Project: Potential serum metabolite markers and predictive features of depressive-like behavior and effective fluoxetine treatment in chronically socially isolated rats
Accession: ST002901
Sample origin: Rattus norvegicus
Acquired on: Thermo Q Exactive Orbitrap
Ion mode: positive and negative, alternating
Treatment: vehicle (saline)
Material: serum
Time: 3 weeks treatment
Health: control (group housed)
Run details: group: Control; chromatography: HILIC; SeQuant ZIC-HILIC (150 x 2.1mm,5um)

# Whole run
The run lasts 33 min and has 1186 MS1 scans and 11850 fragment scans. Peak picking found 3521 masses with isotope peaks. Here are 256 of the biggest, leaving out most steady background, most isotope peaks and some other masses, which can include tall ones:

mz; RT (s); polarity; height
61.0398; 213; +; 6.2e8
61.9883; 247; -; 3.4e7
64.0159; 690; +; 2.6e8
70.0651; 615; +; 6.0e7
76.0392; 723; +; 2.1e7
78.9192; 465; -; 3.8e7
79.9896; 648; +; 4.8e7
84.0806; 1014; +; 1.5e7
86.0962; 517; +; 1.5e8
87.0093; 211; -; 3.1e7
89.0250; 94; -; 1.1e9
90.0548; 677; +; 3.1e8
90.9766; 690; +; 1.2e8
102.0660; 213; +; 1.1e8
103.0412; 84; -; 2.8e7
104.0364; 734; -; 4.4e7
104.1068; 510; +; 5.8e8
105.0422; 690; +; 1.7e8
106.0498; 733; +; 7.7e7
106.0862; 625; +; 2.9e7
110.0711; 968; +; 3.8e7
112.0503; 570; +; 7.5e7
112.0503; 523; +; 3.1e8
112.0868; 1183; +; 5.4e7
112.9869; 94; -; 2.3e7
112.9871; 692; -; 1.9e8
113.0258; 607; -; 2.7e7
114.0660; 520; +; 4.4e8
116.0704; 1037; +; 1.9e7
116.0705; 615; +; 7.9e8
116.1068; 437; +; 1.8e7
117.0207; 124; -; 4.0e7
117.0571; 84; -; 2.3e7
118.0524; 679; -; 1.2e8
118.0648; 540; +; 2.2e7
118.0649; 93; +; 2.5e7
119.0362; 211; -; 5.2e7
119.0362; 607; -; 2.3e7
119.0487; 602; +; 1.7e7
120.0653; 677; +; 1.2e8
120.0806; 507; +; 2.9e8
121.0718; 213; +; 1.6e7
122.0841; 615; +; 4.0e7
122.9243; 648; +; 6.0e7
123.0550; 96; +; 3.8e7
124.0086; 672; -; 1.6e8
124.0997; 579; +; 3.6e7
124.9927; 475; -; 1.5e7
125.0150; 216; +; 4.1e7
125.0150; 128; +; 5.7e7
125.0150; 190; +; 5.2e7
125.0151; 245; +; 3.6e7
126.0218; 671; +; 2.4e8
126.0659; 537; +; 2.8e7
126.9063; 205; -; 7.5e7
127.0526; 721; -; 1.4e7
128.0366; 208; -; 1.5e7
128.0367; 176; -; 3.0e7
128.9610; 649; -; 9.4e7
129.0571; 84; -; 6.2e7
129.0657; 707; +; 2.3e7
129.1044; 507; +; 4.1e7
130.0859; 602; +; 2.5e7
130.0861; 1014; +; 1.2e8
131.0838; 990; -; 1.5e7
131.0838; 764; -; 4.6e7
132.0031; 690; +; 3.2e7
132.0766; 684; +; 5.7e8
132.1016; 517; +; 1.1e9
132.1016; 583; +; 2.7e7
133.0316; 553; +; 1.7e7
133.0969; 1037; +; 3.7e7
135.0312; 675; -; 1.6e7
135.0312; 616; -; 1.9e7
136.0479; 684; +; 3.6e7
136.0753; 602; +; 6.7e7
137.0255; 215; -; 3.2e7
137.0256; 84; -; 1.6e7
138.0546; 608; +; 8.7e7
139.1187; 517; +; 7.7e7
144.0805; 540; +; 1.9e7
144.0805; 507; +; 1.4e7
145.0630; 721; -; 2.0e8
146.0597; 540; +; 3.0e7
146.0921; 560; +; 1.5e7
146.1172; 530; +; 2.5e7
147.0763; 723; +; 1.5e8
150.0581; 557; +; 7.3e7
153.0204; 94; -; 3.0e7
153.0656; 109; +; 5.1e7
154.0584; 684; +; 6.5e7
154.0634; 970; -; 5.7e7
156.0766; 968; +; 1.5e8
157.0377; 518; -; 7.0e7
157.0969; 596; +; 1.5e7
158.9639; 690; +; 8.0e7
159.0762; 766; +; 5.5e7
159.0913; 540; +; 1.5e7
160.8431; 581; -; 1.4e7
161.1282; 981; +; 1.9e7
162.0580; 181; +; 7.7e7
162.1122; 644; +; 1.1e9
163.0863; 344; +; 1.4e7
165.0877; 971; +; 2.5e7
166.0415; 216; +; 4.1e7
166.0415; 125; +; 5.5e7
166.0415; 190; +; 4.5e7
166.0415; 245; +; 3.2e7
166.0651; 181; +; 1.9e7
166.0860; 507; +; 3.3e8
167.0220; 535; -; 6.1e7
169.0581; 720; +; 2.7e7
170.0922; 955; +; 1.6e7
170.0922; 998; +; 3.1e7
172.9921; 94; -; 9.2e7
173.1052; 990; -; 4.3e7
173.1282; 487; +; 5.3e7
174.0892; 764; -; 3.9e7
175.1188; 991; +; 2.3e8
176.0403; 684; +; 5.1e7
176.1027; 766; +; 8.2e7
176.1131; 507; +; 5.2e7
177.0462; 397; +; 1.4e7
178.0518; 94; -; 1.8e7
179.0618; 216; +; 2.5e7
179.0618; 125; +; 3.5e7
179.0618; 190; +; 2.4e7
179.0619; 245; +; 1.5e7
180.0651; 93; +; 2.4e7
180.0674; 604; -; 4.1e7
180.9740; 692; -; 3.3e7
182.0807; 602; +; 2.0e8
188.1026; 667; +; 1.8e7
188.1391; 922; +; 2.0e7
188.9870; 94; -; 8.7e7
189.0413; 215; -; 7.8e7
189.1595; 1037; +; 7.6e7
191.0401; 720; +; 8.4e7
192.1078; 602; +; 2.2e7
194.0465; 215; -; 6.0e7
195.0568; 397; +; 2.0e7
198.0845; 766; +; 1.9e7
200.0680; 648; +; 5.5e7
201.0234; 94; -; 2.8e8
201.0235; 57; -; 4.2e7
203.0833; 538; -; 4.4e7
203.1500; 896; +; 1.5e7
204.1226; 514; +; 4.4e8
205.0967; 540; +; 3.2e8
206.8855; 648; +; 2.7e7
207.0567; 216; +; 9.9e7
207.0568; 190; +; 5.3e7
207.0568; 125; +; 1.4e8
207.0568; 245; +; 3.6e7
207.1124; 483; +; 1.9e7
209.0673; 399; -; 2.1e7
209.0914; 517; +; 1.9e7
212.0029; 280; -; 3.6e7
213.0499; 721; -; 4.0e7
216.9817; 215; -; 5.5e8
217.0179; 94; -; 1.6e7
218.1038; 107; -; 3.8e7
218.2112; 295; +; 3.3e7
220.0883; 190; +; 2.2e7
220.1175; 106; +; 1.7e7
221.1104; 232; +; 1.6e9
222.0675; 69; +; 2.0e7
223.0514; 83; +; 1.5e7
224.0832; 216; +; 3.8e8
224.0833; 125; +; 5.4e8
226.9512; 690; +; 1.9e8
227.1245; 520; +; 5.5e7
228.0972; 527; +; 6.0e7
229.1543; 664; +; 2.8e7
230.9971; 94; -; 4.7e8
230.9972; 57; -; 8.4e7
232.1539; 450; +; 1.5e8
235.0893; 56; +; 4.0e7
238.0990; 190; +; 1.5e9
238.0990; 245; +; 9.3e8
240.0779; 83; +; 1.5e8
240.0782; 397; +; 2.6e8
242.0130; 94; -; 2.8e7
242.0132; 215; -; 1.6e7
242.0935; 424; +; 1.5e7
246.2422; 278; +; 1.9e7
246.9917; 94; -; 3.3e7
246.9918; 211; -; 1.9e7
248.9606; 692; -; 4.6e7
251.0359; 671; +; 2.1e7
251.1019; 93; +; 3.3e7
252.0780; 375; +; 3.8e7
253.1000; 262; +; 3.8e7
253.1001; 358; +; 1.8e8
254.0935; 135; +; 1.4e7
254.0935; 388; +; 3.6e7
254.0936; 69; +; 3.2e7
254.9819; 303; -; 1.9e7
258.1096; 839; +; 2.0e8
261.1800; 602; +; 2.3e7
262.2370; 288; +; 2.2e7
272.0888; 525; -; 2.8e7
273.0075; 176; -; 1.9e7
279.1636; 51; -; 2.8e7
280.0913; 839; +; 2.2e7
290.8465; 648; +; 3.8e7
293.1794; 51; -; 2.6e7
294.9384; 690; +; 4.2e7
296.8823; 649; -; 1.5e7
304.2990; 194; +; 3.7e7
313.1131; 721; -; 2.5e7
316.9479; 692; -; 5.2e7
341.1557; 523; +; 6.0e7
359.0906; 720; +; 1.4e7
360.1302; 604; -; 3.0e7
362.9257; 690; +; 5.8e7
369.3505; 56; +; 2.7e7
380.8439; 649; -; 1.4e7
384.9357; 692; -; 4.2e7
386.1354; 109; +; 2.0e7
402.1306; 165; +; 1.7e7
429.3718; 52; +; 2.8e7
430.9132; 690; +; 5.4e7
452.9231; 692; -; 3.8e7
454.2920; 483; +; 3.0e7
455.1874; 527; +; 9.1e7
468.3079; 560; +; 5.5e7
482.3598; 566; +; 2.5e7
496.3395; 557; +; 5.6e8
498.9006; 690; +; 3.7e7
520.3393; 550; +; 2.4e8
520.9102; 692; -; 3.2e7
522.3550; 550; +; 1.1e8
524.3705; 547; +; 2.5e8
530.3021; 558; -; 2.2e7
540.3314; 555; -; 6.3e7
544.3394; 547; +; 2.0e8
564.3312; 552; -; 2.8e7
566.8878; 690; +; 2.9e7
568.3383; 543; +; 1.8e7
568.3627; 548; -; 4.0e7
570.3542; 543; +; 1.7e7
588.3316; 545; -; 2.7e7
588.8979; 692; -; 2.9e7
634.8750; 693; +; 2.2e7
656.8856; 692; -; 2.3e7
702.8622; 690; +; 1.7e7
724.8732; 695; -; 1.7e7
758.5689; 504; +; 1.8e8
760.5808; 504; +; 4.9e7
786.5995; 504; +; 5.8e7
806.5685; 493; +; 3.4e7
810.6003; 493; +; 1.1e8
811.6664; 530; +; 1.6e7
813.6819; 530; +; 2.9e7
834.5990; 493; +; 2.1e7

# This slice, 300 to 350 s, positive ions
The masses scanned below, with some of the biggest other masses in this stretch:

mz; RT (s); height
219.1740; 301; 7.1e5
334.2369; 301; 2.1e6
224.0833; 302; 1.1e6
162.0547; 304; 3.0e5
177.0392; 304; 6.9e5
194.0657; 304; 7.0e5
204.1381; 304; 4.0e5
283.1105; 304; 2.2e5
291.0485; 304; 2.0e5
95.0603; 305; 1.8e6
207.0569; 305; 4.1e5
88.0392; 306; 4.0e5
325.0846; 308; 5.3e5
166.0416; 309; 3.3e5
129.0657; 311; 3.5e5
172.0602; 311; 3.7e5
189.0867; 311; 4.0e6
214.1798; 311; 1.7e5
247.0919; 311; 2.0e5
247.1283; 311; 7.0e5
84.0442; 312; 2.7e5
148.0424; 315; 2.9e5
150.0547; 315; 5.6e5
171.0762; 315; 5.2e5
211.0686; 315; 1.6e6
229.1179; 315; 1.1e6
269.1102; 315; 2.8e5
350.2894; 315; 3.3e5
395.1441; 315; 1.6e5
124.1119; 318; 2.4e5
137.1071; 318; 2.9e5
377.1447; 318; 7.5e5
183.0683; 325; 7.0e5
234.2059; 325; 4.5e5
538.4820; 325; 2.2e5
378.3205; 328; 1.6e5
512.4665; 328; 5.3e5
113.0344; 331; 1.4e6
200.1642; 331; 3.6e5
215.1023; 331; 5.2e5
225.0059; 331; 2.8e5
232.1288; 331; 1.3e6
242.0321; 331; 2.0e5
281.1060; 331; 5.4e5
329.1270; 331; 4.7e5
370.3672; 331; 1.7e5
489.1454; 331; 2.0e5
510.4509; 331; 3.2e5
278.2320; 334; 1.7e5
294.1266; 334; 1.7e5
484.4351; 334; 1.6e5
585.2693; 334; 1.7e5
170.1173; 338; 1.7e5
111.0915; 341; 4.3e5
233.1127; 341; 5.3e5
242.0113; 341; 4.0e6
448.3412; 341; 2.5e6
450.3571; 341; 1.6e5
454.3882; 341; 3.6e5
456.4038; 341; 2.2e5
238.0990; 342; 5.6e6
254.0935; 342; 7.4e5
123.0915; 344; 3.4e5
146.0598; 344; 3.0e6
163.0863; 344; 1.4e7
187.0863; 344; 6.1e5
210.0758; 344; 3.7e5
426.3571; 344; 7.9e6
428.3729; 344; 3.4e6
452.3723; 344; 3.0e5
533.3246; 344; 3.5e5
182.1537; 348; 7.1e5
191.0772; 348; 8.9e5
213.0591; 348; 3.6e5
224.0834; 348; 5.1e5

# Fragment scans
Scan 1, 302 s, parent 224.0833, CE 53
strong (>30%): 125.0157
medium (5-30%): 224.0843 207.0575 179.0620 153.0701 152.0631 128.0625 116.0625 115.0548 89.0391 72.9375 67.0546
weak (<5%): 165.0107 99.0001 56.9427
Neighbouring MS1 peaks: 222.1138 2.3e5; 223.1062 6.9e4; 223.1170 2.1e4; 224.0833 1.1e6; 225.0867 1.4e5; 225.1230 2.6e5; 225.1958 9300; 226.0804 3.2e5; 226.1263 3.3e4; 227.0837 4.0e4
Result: Ion formula C12H15ClNO+; adduct and structure open. Class: Benzene and substituted derivatives.
Peak assignments: 67.0546 C5H7+; 89.0391 C7H5+; 99.0001 C5H4Cl+; 115.0548 C9H7+; 125.0157 C7H6Cl+ (C5H9NO lost); 165.0107 C9H6ClO+ (C3H9N lost); 179.0620 C11H12Cl+ (CH3NO lost); 207.0575 C12H12ClO+ (NH3 lost); 224.0843 C12H15ClNO+ (precursor)

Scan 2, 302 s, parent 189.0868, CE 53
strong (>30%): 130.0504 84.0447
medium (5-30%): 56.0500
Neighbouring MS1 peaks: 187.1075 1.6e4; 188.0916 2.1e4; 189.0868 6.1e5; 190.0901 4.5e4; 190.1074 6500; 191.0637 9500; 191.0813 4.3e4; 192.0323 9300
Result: Tentatively Aceglutamide, CC(=O)NC(CCC(N)=O)C(=O)O (C7H12N2O4, [M+H]+). Class: Carboxylic acids and derivatives.
Ranked candidates for C7H12N2O4 [M+H]+: Aceglutamide, CC(=O)NC(CCC(N)=O)C(=O)O 0.68; not listed 0.32
Peak assignments: 56.0500 C3H6N+; 84.0447 C4H6NO+; 130.0504 C5H8NO3+ (C2H5NO lost)

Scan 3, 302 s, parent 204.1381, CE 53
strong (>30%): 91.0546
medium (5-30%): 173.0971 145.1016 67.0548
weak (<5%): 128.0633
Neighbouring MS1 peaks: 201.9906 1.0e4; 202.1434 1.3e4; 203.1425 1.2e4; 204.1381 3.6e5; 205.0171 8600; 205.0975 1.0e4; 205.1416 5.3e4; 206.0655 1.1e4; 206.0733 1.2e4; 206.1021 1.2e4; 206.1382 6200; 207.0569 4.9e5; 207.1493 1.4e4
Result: Ion formula C13H18NO+; adduct and structure open.
Peak assignments: 67.0548 C5H7+; 91.0546 C7H7+; 145.1016 C11H13+ (C2H5NO lost); 173.0971 C12H13O+ (CH5N lost)

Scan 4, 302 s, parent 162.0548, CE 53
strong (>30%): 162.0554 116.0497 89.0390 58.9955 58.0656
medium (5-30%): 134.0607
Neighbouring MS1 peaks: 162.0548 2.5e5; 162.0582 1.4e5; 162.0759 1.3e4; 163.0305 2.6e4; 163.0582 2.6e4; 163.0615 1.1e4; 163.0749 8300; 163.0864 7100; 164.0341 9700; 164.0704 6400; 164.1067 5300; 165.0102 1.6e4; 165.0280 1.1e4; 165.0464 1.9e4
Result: Ion C9H8NO2+, likely [M+H]+ of C9H7NO2; structure open.
Ranked candidates for C9H7NO2 [M+H]+: 2,8-Quinolinediol, O=c1ccc2cccc(O)c2[nH]1 0.16; 2,4-Quinolinediol, Oc1cc(O)c2ccccc2n1 0.06; 3-hydroxy-1H-quinolin-2-one, O=c1[nH]c2ccccc2cc1O 0.05; not listed 0.73
Peak assignments: 89.0390 C7H5+ (C2H3NO2 lost); 116.0497 C8H6N+ (CH2O2 lost); 134.0607 C8H8NO+ (CO lost); 162.0554 C9H8NO2+ (precursor)

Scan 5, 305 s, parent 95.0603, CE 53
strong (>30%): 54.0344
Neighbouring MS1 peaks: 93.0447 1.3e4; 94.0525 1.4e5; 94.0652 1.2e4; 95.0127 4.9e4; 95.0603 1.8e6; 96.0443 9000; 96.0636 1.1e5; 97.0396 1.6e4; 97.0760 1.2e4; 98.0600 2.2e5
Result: Ion formula C5H7N2+; adduct and structure open.
Peak assignments: 54.0344 C3H4N+ (C2H3N lost)

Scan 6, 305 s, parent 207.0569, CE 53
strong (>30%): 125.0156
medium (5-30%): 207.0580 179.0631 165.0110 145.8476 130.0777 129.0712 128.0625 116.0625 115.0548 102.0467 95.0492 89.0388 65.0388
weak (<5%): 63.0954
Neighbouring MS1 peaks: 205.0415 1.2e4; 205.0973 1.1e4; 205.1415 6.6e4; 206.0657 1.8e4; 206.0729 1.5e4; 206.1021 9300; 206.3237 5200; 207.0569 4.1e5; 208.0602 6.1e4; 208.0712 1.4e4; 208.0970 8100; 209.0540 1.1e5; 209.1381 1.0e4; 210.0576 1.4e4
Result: Ion formula C12H12ClO+; adduct and structure open.
Peak assignments: 65.0388 C5H5+; 89.0388 C7H5+; 95.0492 C6H7O+; 115.0548 C9H7+ (C3H5ClO lost); 125.0156 C7H6Cl+ (C5H6O lost); 129.0712 C10H9+ (C2H3ClO lost); 165.0110 C9H6ClO+ (C3H6 lost); 179.0631 C11H12Cl+ (CO lost); 207.0580 C12H12ClO+ (precursor)

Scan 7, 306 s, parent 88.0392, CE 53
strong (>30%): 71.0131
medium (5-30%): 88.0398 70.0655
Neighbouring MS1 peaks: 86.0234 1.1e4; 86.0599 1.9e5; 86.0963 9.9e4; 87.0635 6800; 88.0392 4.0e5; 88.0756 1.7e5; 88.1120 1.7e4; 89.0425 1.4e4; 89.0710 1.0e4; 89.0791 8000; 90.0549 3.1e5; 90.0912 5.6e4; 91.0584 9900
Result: Ion formula C3H6NO2+; adduct and structure open.
Peak assignments: 71.0131 C3H3O2+ (NH3 lost); 88.0398 C3H6NO2+ (precursor)

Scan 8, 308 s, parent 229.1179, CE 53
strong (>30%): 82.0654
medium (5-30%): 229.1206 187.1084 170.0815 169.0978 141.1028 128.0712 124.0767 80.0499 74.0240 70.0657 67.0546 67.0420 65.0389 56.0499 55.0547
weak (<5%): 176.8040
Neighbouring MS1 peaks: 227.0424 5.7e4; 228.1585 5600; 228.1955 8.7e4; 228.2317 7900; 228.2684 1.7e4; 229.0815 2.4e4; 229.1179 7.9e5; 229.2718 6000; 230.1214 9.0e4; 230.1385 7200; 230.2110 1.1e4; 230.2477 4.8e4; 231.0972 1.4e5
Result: Ion formula C10H17N2O4+; adduct and structure open. Class: Carboxylic acids and derivatives.
Peak assignments: 55.0547 C4H7+; 56.0499 C3H6N+; 65.0389 C5H5+; 67.0546 C5H7+; 70.0657 C4H8N+; 74.0240 C2H4NO2+; 80.0499 C5H6N+; 82.0654 C5H8N+; 124.0767 C7H10NO+; 128.0712 C6H10NO2+; 141.1028 C7H13N2O+ (C3H4O3 lost); 169.0978 C8H13N2O2+ (C2H4O2 lost); 170.0815 C8H12NO3+ (C2H5NO lost); 187.1084 C8H15N2O3+ (C2H2O lost); 229.1206 C10H17N2O4+ (precursor)

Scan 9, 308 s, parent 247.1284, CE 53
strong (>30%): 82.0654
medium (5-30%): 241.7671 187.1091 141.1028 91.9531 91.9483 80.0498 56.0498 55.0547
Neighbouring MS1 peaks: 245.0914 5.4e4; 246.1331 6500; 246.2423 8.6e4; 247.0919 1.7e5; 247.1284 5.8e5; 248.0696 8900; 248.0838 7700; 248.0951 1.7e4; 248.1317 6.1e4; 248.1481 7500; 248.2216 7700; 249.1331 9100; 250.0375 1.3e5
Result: Ion C10H19N2O5+, likely [M+H]+ of C10H18N2O5; structure open. Class: Carboxylic acids and derivatives.
Peak assignments: 55.0547 C4H7+; 56.0498 C3H6N+; 80.0498 C5H6N+; 82.0654 C5H8N+; 141.1028 C7H13N2O+; 187.1091 C8H15N2O3+ (C2H4O2 lost)

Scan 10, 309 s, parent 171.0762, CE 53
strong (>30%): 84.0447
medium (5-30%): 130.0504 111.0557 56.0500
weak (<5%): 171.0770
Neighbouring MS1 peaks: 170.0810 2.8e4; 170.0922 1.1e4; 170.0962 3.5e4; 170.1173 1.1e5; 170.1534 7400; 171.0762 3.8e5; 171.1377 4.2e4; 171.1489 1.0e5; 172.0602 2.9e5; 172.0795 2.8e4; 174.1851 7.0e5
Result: Comes out with scan 2, and together they fit one molecule, C7H12N2O4, as [M+H]+ there and [M+H-H2O]+ here. That would make the ion C7H11N2O3+.
Ranked candidates: Aceglutamide, CC(=O)NC(CCC(N)=O)C(=O)O as [M+H-H2O]+ 0.09; CC(=O)NC(=O)C1CCC(=O)N1 as [M+H]+ (in silico) 0.08; not listed 0.83
Peak assignments: 56.0500 C3H6N+; 84.0447 C4H6NO+ (C3H5NO2 lost); 111.0557 C5H7N2O+ (C2H4O2 lost); 130.0504 C5H8NO3+ (C2H3N lost); 171.0770 C7H11N2O3+ (precursor)

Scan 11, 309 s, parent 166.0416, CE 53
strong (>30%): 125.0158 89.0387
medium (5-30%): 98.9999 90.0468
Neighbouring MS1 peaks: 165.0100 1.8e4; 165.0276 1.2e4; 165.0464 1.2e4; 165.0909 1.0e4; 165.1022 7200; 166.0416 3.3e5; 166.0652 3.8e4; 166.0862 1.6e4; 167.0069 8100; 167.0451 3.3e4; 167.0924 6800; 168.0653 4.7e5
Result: Ion formula C9H9ClN+; adduct and structure open.
Peak assignments: 89.0387 C7H5+ (C2H4ClN lost); 90.0468 C7H6+•; 98.9999 C5H4Cl+ (C4H5N lost); 125.0158 C7H6Cl+ (C2H3N lost)

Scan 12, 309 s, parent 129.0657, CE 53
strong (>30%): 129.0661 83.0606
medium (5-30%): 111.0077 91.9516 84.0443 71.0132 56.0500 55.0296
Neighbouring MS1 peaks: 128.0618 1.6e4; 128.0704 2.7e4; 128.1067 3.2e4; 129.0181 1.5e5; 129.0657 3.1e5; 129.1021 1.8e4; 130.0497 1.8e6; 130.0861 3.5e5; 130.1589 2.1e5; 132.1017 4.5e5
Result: Ion formula C5H9N2O2+; adduct and structure open. Class: Carboxylic acids and derivatives.
Peak assignments: 55.0296 C2H3N2+ (C3H6O2 lost); 56.0500 C3H6N+ (C2H3NO2 lost); 71.0132 C3H3O2+ (C2H6N2 lost); 83.0606 C4H7N2+ (CH2O2 lost); 84.0443 C4H6NO+ (CH3NO lost); 129.0661 C5H9N2O2+ (precursor)

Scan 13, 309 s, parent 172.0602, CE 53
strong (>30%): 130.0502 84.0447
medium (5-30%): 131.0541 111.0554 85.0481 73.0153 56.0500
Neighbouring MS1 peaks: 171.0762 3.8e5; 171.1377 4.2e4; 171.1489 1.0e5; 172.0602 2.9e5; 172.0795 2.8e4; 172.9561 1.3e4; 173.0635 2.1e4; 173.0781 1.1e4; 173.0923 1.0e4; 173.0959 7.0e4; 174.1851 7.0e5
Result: Ion formula C7H10NO4+; adduct and structure open.
Ranked candidates: 1-acetyl-5-oxopyrrolidine-2-carboxylic acid, CC(=O)N1C(=O)CCC1C(=O)O as [M+H]+ 0.12; N-acetyl-dl-glutamic acid, CC(=O)NC(CCC(=O)O)C(=O)O as [M+H-H2O]+ 0.03; not listed 0.85
Peak assignments: 56.0500 C3H6N+; 84.0447 C4H6NO+ (C3H4O3 lost); 130.0502 C5H8NO3+ (C2H2O lost)

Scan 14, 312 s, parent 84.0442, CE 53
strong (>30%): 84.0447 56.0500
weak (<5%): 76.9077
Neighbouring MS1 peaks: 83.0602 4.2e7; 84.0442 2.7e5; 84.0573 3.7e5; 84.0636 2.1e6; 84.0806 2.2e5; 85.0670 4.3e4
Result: Ion formula C4H6NO+; adduct and structure open. Possibly formed in the source.
Peak assignments: 56.0500 C3H6N+ (CO lost); 84.0447 C4H6NO+ (precursor)

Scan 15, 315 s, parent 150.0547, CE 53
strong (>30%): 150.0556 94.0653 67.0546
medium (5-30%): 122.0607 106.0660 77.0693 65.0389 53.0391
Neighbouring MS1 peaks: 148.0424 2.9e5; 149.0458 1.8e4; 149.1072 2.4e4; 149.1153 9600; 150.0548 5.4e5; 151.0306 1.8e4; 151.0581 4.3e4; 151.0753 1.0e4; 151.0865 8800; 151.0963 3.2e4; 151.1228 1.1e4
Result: Ion formula C8H8NO2+; adduct and structure open. Class: Pyridines and derivatives.
Peak assignments: 53.0391 C4H5+ (C4H3NO2 lost); 65.0389 C5H5+ (C3H3NO2 lost); 67.0546 C5H7+ (C3HNO2 lost); 94.0653 C6H8N+ (C2O2 lost); 106.0660 C7H8N+ (CO2 lost); 122.0607 C7H8NO+ (CO lost); 150.0556 C8H8NO2+ (precursor)

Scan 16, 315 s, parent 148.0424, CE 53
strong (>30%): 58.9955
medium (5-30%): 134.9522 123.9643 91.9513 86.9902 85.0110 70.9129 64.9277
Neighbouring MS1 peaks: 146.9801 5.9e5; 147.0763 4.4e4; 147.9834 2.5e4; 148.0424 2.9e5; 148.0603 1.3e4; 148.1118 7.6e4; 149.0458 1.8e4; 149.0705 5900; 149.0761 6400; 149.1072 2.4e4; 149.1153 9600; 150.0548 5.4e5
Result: Ion formula C5H10NO2S+; adduct and structure open. Class: Carboxylic acids and derivatives.
Peak assignments: 58.9955 C2H3S+ (C3H7NO2 lost); 85.0110 C4H5S+ (CH5NO2 lost); 86.9902 C3H3OS+ (C2H7NO lost)

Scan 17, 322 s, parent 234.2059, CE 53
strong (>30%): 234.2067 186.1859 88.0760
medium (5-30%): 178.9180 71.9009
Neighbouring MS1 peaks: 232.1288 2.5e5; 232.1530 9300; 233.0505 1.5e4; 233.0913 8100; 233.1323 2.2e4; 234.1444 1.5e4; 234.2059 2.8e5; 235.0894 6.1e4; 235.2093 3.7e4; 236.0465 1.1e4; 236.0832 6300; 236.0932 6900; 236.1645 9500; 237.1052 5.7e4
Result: Ion formula C12H28NO3+; adduct and structure open.
Ranked candidates for C12H24O3 [M+NH4]+: 12-Hydroxy lauric acid, O=C(O)CCCCCCCCCCCO 0.27; not listed 0.73
Peak assignments: 88.0760 C4H10NO+; 186.1859 C11H24NO+ (CH4O2 lost); 234.2067 C12H28NO3+ (precursor)

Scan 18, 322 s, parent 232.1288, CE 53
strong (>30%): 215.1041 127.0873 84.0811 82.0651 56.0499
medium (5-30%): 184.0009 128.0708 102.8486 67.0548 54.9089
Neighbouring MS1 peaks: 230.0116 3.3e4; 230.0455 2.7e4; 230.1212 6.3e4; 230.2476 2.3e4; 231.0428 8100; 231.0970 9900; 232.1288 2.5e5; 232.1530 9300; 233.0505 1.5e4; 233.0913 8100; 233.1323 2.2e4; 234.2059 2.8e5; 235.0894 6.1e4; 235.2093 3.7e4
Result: Ion C9H18N3O4+, likely [M+H]+ of C9H17N3O4; structure open. Class: Carboxylic acids and derivatives.
Ranked candidates: N-acetylhomocitrulline, CC(=O)NC(CCCCNC(N)=O)C(=O)O as [M+H]+ 0.35; N6-[(2-Propynyloxy)carbonyl]-lysine, C#COC(=O)NCCCCC(N)C(=O)O as [M+NH4]+ 0.03; not listed 0.62
Peak assignments: 56.0499 C3H6N+; 67.0548 C5H7+; 82.0651 C5H8N+; 84.0811 C5H10N+; 127.0873 C6H11N2O+; 128.0708 C6H10NO2+; 215.1041 C9H15N2O4+ (NH3 lost)

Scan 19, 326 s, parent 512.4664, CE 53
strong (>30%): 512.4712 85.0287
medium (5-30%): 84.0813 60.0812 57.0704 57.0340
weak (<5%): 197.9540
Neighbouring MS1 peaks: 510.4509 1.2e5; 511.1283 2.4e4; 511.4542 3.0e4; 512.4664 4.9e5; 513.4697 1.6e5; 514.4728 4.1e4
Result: Ion formula C31H62NO4+; adduct and structure open.
Peak assignments: 57.0340 C3H5O+; 57.0704 C4H9+; 60.0812 C3H10N+; 84.0813 C5H10N+; 85.0287 C4H5O2+; 512.4712 C31H62NO4+ (precursor)

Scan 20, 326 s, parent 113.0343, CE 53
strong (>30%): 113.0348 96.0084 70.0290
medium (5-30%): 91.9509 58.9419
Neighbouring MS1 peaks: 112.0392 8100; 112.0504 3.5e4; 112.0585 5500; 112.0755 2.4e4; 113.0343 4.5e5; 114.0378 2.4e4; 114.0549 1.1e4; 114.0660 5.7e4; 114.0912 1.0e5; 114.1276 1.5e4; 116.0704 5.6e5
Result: Ion C4H5N2O2+, likely [M+H]+ of C4H4N2O2; structure open.
Ranked candidates for C4H4N2O2 [M+H]+: Uracil, O=c1cc[nH]c(=O)[nH]1 0.25; 4-iminooxazin-3-one, N=c1cco[nH]c1=O 0.09; not listed 0.66
Peak assignments: 70.0290 C3H4NO+ (HNCO lost); 96.0084 C4H2NO2+ (NH3 lost); 113.0348 C4H5N2O2+ (precursor)

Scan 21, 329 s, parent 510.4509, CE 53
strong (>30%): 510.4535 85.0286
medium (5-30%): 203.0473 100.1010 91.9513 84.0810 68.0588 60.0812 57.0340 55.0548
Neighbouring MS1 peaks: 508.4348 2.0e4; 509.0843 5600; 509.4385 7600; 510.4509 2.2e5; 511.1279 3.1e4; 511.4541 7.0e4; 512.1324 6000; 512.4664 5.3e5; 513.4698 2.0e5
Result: Ion formula C31H60NO4+; adduct and structure open. Class: Fatty Acyls.
Peak assignments: 55.0548 C4H7+; 57.0340 C3H5O+; 60.0812 C3H10N+; 84.0810 C5H10N+; 85.0286 C4H5O2+; 510.4535 C31H60NO4+ (precursor)

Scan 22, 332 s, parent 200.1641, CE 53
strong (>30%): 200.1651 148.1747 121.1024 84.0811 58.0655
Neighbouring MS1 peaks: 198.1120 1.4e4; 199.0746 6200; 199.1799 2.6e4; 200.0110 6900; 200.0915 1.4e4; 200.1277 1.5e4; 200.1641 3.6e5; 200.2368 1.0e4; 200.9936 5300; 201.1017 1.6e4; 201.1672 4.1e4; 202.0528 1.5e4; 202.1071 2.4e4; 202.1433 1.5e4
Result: Ion formula C11H22NO2+; adduct and structure open.
Ranked candidates for C11H21NO2 [M+H]+: CC1CN(C)CC2C1CCC2(O)CO (in silico) 0.06; CC1CN(C)CC2C1C(O)CC2(C)O (in silico) 0.04; not listed 0.90
Peak assignments: 58.0655 C3H8N+; 84.0811 C5H10N+; 121.1024 C9H13+; 200.1651 C11H22NO2+ (precursor)

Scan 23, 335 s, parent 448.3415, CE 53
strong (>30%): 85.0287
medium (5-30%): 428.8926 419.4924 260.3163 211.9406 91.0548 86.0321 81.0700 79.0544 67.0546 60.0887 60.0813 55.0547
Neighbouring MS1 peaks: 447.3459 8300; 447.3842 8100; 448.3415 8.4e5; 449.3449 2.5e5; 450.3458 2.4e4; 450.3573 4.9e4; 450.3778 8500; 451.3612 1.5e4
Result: Level 3: C27H45NO4 | [M+H]+ | CAR 20:4 or isomer.
Peak assignments: 55.0547 C4H7+; 60.0813 C3H10N+; 67.0546 C5H7+; 79.0544 C6H7+; 81.0700 C6H9+; 85.0287 C4H5O2+; 91.0548 C7H7+

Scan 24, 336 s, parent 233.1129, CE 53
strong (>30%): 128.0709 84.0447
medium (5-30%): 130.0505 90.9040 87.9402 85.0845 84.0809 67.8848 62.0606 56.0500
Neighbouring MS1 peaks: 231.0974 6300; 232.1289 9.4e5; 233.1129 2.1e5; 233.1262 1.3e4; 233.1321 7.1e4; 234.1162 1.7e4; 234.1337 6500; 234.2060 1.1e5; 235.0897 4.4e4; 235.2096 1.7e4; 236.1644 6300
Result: Ion C9H17N2O5+, likely [M+H]+ of C9H16N2O5; structure open. Class: Carboxylic acids and derivatives.
Ranked candidates for C9H16N2O5 [M+H]+: 2-acetamido-5-(2-hydroxyethylamino)-5-oxopentanoic acid, CC(=O)NC(CCC(=O)NCCO)C(=O)O (in silico) 0.16; not listed 0.84
Peak assignments: 56.0500 C3H6N+; 62.0606 C2H8NO+; 84.0447 C4H6NO+; 84.0809 C5H10N+; 128.0709 C6H10NO2+; 130.0505 C5H8NO3+

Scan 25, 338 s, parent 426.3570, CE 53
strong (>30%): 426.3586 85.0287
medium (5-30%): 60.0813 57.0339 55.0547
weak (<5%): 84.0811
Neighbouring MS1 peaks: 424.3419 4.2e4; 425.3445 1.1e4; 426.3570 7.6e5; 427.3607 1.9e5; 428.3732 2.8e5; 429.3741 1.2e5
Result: C25H47NO4, seen as [M+H]+: CAR 18:1. Compound class: acylcarnitine.
Peak assignments: 55.0547 C4H7+; 57.0339 C3H5O+; 60.0813 C3H10N+; 85.0287 C4H5O2+; 426.3586 C25H48NO4+ (precursor)

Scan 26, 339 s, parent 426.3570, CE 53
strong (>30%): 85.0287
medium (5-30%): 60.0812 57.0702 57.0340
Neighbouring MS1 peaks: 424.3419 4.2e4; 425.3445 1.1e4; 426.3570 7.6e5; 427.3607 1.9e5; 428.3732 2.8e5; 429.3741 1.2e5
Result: Ion formula C25H48NO4+; adduct and structure open.
Peak assignments: 57.0340 C3H5O+; 57.0702 C4H9+; 60.0812 C3H10N+; 85.0287 C4H5O2+

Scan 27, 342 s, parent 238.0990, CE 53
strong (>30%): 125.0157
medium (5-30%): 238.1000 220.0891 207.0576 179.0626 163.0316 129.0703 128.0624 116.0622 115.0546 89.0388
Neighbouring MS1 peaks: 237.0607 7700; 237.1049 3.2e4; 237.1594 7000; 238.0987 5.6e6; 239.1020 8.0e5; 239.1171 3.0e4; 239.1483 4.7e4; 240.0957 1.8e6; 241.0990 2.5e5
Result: Level 2: Ketamine | C13H16ClNO | [M+H]+ | CNC1(c2ccccc2Cl)CCCCC1=O.
Peak assignments: 89.0388 C7H5+; 115.0546 C9H7+; 125.0157 C7H6Cl+ chlorobenzyl; 128.0624 C10H8+•; 129.0703 C10H9+; 163.0316 C10H8Cl+ (C3H9NO lost); 238.1000 C13H17ClNO+ (precursor)

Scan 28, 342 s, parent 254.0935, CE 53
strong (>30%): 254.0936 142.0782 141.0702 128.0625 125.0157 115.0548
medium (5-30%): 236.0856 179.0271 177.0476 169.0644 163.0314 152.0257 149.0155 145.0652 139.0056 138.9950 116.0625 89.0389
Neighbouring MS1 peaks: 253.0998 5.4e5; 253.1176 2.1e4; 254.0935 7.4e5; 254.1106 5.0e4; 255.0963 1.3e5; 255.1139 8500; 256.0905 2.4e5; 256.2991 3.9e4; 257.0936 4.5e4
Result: Ion formula probably C13H17ClNO2+.
Peak assignments: 89.0389 C7H5+; 115.0548 C9H7+; 125.0157 C7H6Cl+; 128.0625 C10H8+•; 138.9950 C7H4ClO+; 141.0702 C11H9+; 142.0782 C11H10+•; 145.0652 C10H9O+; 149.0155 C9H6Cl+; 152.0257 C8H7ClN+; 163.0314 C10H8Cl+ (C3H9NO2 lost); 177.0476 C11H10Cl+ (C2H7NO2 lost); 179.0271 C10H8ClO+ (C3H9NO lost); 254.0936 C13H17ClNO2+ (precursor)

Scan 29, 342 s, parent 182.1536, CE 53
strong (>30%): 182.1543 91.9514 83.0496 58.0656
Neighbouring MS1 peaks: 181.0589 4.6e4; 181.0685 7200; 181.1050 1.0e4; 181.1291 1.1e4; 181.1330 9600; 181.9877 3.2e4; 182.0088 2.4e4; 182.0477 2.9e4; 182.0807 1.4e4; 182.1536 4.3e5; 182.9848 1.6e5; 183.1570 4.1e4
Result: Ion formula C11H20NO+; adduct and structure open.
Peak assignments: 58.0656 C3H8N+; 83.0496 C5H7O+ (C6H13N lost); 182.1543 C11H20NO+ (precursor)

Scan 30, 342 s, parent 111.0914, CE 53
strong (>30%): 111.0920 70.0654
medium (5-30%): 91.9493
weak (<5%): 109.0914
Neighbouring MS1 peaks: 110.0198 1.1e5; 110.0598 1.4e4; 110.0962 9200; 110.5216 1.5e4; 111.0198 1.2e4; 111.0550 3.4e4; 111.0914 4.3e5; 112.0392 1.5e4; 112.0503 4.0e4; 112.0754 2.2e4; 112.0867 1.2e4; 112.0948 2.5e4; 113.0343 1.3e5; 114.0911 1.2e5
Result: Ion formula C6H11N2+; adduct and structure open.
Peak assignments: 70.0654 C4H8N+ (C2H3N lost); 111.0920 C6H11N2+ (precursor)

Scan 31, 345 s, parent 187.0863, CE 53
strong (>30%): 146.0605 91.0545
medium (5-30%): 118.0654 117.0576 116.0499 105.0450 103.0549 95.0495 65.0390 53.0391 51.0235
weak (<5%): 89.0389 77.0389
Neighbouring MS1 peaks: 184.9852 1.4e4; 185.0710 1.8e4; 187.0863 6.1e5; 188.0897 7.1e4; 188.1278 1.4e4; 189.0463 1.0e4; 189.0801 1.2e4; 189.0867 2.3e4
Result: Ion formula C11H11N2O+; adduct and structure open.
Peak assignments: 51.0235 C4H3+; 53.0391 C4H5+; 65.0390 C5H5+; 77.0389 C6H5+; 89.0389 C7H5+ (C4H6N2O lost); 91.0545 C7H7+ (C4H4N2O lost); 95.0495 C6H7O+ (C5H4N2 lost); 103.0549 C8H7+ (C3H4N2O lost); 105.0450 C6H5N2+ (C5H6O lost); 116.0499 C8H6N+ (C3H5NO lost); 117.0576 C8H7N+•; 118.0654 C8H8N+ (C3H3NO lost); 146.0605 C9H8NO+ (C2H3N lost)

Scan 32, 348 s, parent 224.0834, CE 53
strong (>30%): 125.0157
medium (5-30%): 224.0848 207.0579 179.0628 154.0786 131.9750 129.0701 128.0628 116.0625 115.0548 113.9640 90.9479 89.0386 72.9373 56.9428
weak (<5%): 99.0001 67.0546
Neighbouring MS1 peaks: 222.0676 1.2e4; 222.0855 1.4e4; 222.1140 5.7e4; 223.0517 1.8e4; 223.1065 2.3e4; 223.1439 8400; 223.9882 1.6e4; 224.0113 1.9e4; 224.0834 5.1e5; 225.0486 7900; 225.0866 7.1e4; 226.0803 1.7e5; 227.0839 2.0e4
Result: Ion formula C12H15ClNO+; adduct and structure open.
Peak assignments: 67.0546 C5H7+; 89.0386 C7H5+; 99.0001 C5H4Cl+; 115.0548 C9H7+; 125.0157 C7H6Cl+ (C5H9NO lost); 129.0701 C10H9+ (C2H6ClNO lost); 179.0628 C11H12Cl+ (CH3NO lost); 207.0579 C12H12ClO+ (NH3 lost); 224.0848 C12H15ClNO+ (precursor)

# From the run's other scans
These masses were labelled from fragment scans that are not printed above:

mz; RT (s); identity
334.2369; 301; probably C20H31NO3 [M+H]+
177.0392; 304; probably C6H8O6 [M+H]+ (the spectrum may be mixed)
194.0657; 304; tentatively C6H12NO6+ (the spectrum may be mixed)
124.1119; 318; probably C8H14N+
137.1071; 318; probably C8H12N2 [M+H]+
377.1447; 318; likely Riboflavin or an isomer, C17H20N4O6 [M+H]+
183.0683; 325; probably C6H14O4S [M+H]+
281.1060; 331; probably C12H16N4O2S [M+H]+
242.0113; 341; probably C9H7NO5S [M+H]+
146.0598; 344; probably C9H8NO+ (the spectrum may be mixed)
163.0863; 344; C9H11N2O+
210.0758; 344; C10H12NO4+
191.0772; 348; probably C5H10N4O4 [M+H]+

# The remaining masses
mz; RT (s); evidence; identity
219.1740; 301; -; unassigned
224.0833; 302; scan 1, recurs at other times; C12H15ClNO+ (perhaps background, or a peak's tail)
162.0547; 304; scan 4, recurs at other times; probably C9H7NO2 [M+H]+ (perhaps background, or a peak's tail)
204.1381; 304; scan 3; C13H18NO+
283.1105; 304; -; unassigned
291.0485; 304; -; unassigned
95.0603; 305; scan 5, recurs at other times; C5H7N2+ (perhaps background, or a peak's tail)
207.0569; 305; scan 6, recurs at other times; C12H12ClO+ (perhaps background, or a peak's tail)
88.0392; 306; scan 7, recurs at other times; C3H6NO2+ (perhaps background, or a peak's tail)
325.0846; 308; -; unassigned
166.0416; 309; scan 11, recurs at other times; C9H9ClN+ (perhaps background, or a peak's tail)
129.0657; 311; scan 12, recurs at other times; C5H9N2O2+ (perhaps background, or a peak's tail)
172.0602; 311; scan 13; C7H10NO4+
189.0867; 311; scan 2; tentatively Aceglutamide, C7H12N2O4 [M+H]+
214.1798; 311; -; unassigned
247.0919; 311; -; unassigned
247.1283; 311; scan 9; probably C10H18N2O5 [M+H]+
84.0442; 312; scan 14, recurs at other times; C4H6NO+ (perhaps background, or a peak's tail)
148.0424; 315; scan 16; C5H10NO2S+
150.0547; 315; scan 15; C8H8NO2+
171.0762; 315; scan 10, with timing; probably [M+H-H2O]+ of the molecule that gives 189.0867 (tentatively Aceglutamide)
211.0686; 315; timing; probably [M+Na]+ of the molecule that gives 189.0867 (tentatively Aceglutamide)
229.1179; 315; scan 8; C10H17N2O4+
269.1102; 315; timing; probably [M+Na]+ of the molecule that gives 247.1283 (C10H18N2O5)
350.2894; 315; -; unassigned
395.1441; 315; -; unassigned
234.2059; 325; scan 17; C12H28NO3+
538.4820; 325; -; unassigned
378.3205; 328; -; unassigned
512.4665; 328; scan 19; C31H62NO4+
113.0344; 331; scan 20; probably C4H4N2O2 [M+H]+
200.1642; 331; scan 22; C11H22NO2+
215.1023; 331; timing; probably [M+H-NH3]+ of the molecule that gives 232.1288 (C9H17N3O4)
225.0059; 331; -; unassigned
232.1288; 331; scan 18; probably C9H17N3O4 [M+H]+
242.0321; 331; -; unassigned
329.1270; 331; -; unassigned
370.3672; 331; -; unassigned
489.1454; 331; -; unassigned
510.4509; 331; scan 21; C31H60NO4+
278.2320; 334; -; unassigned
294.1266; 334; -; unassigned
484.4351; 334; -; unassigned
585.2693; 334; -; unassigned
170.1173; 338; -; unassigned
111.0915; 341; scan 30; C6H11N2+
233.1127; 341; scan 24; probably C9H16N2O5 [M+H]+
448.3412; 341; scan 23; tentatively CAR 20:4 or an isomer, C27H45NO4 [M+H]+
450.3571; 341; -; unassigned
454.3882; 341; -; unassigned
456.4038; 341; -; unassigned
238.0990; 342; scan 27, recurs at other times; putatively Ketamine, C13H16ClNO [M+H]+ (perhaps background, or a peak's tail)
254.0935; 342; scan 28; tentatively C13H17ClNO2+
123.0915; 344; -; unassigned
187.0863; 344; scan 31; C11H11N2O+
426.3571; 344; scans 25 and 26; putatively CAR 18:1, C25H47NO4 [M+H]+
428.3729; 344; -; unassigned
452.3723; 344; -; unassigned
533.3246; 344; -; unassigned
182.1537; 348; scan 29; C11H20NO+
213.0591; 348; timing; probably [M+Na]+ of the molecule that gives 191.0772 (C5H10N4O4)
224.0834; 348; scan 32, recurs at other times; C12H15ClNO+ (perhaps background, or a peak's tail)

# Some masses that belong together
- At 311 s, 3 masses probably come from one molecule, tentatively Aceglutamide (C7H12N2O4): 189.0867 [M+H]+, 211.0686 [M+Na]+ and 171.0762 [M+H-H2O]+.
- At 311 s, 2 masses probably come from one molecule, C10H18N2O5: 247.1283 [M+H]+ and 269.1102 [M+Na]+.
- At 331 s, 2 masses probably come from one molecule, C9H17N3O4: 232.1288 [M+H]+ and 215.1023 [M+H-NH3]+.
- At 348 s, 2 masses probably come from one molecule, C5H10N4O4: 191.0772 [M+H]+ and 213.0591 [M+Na]+.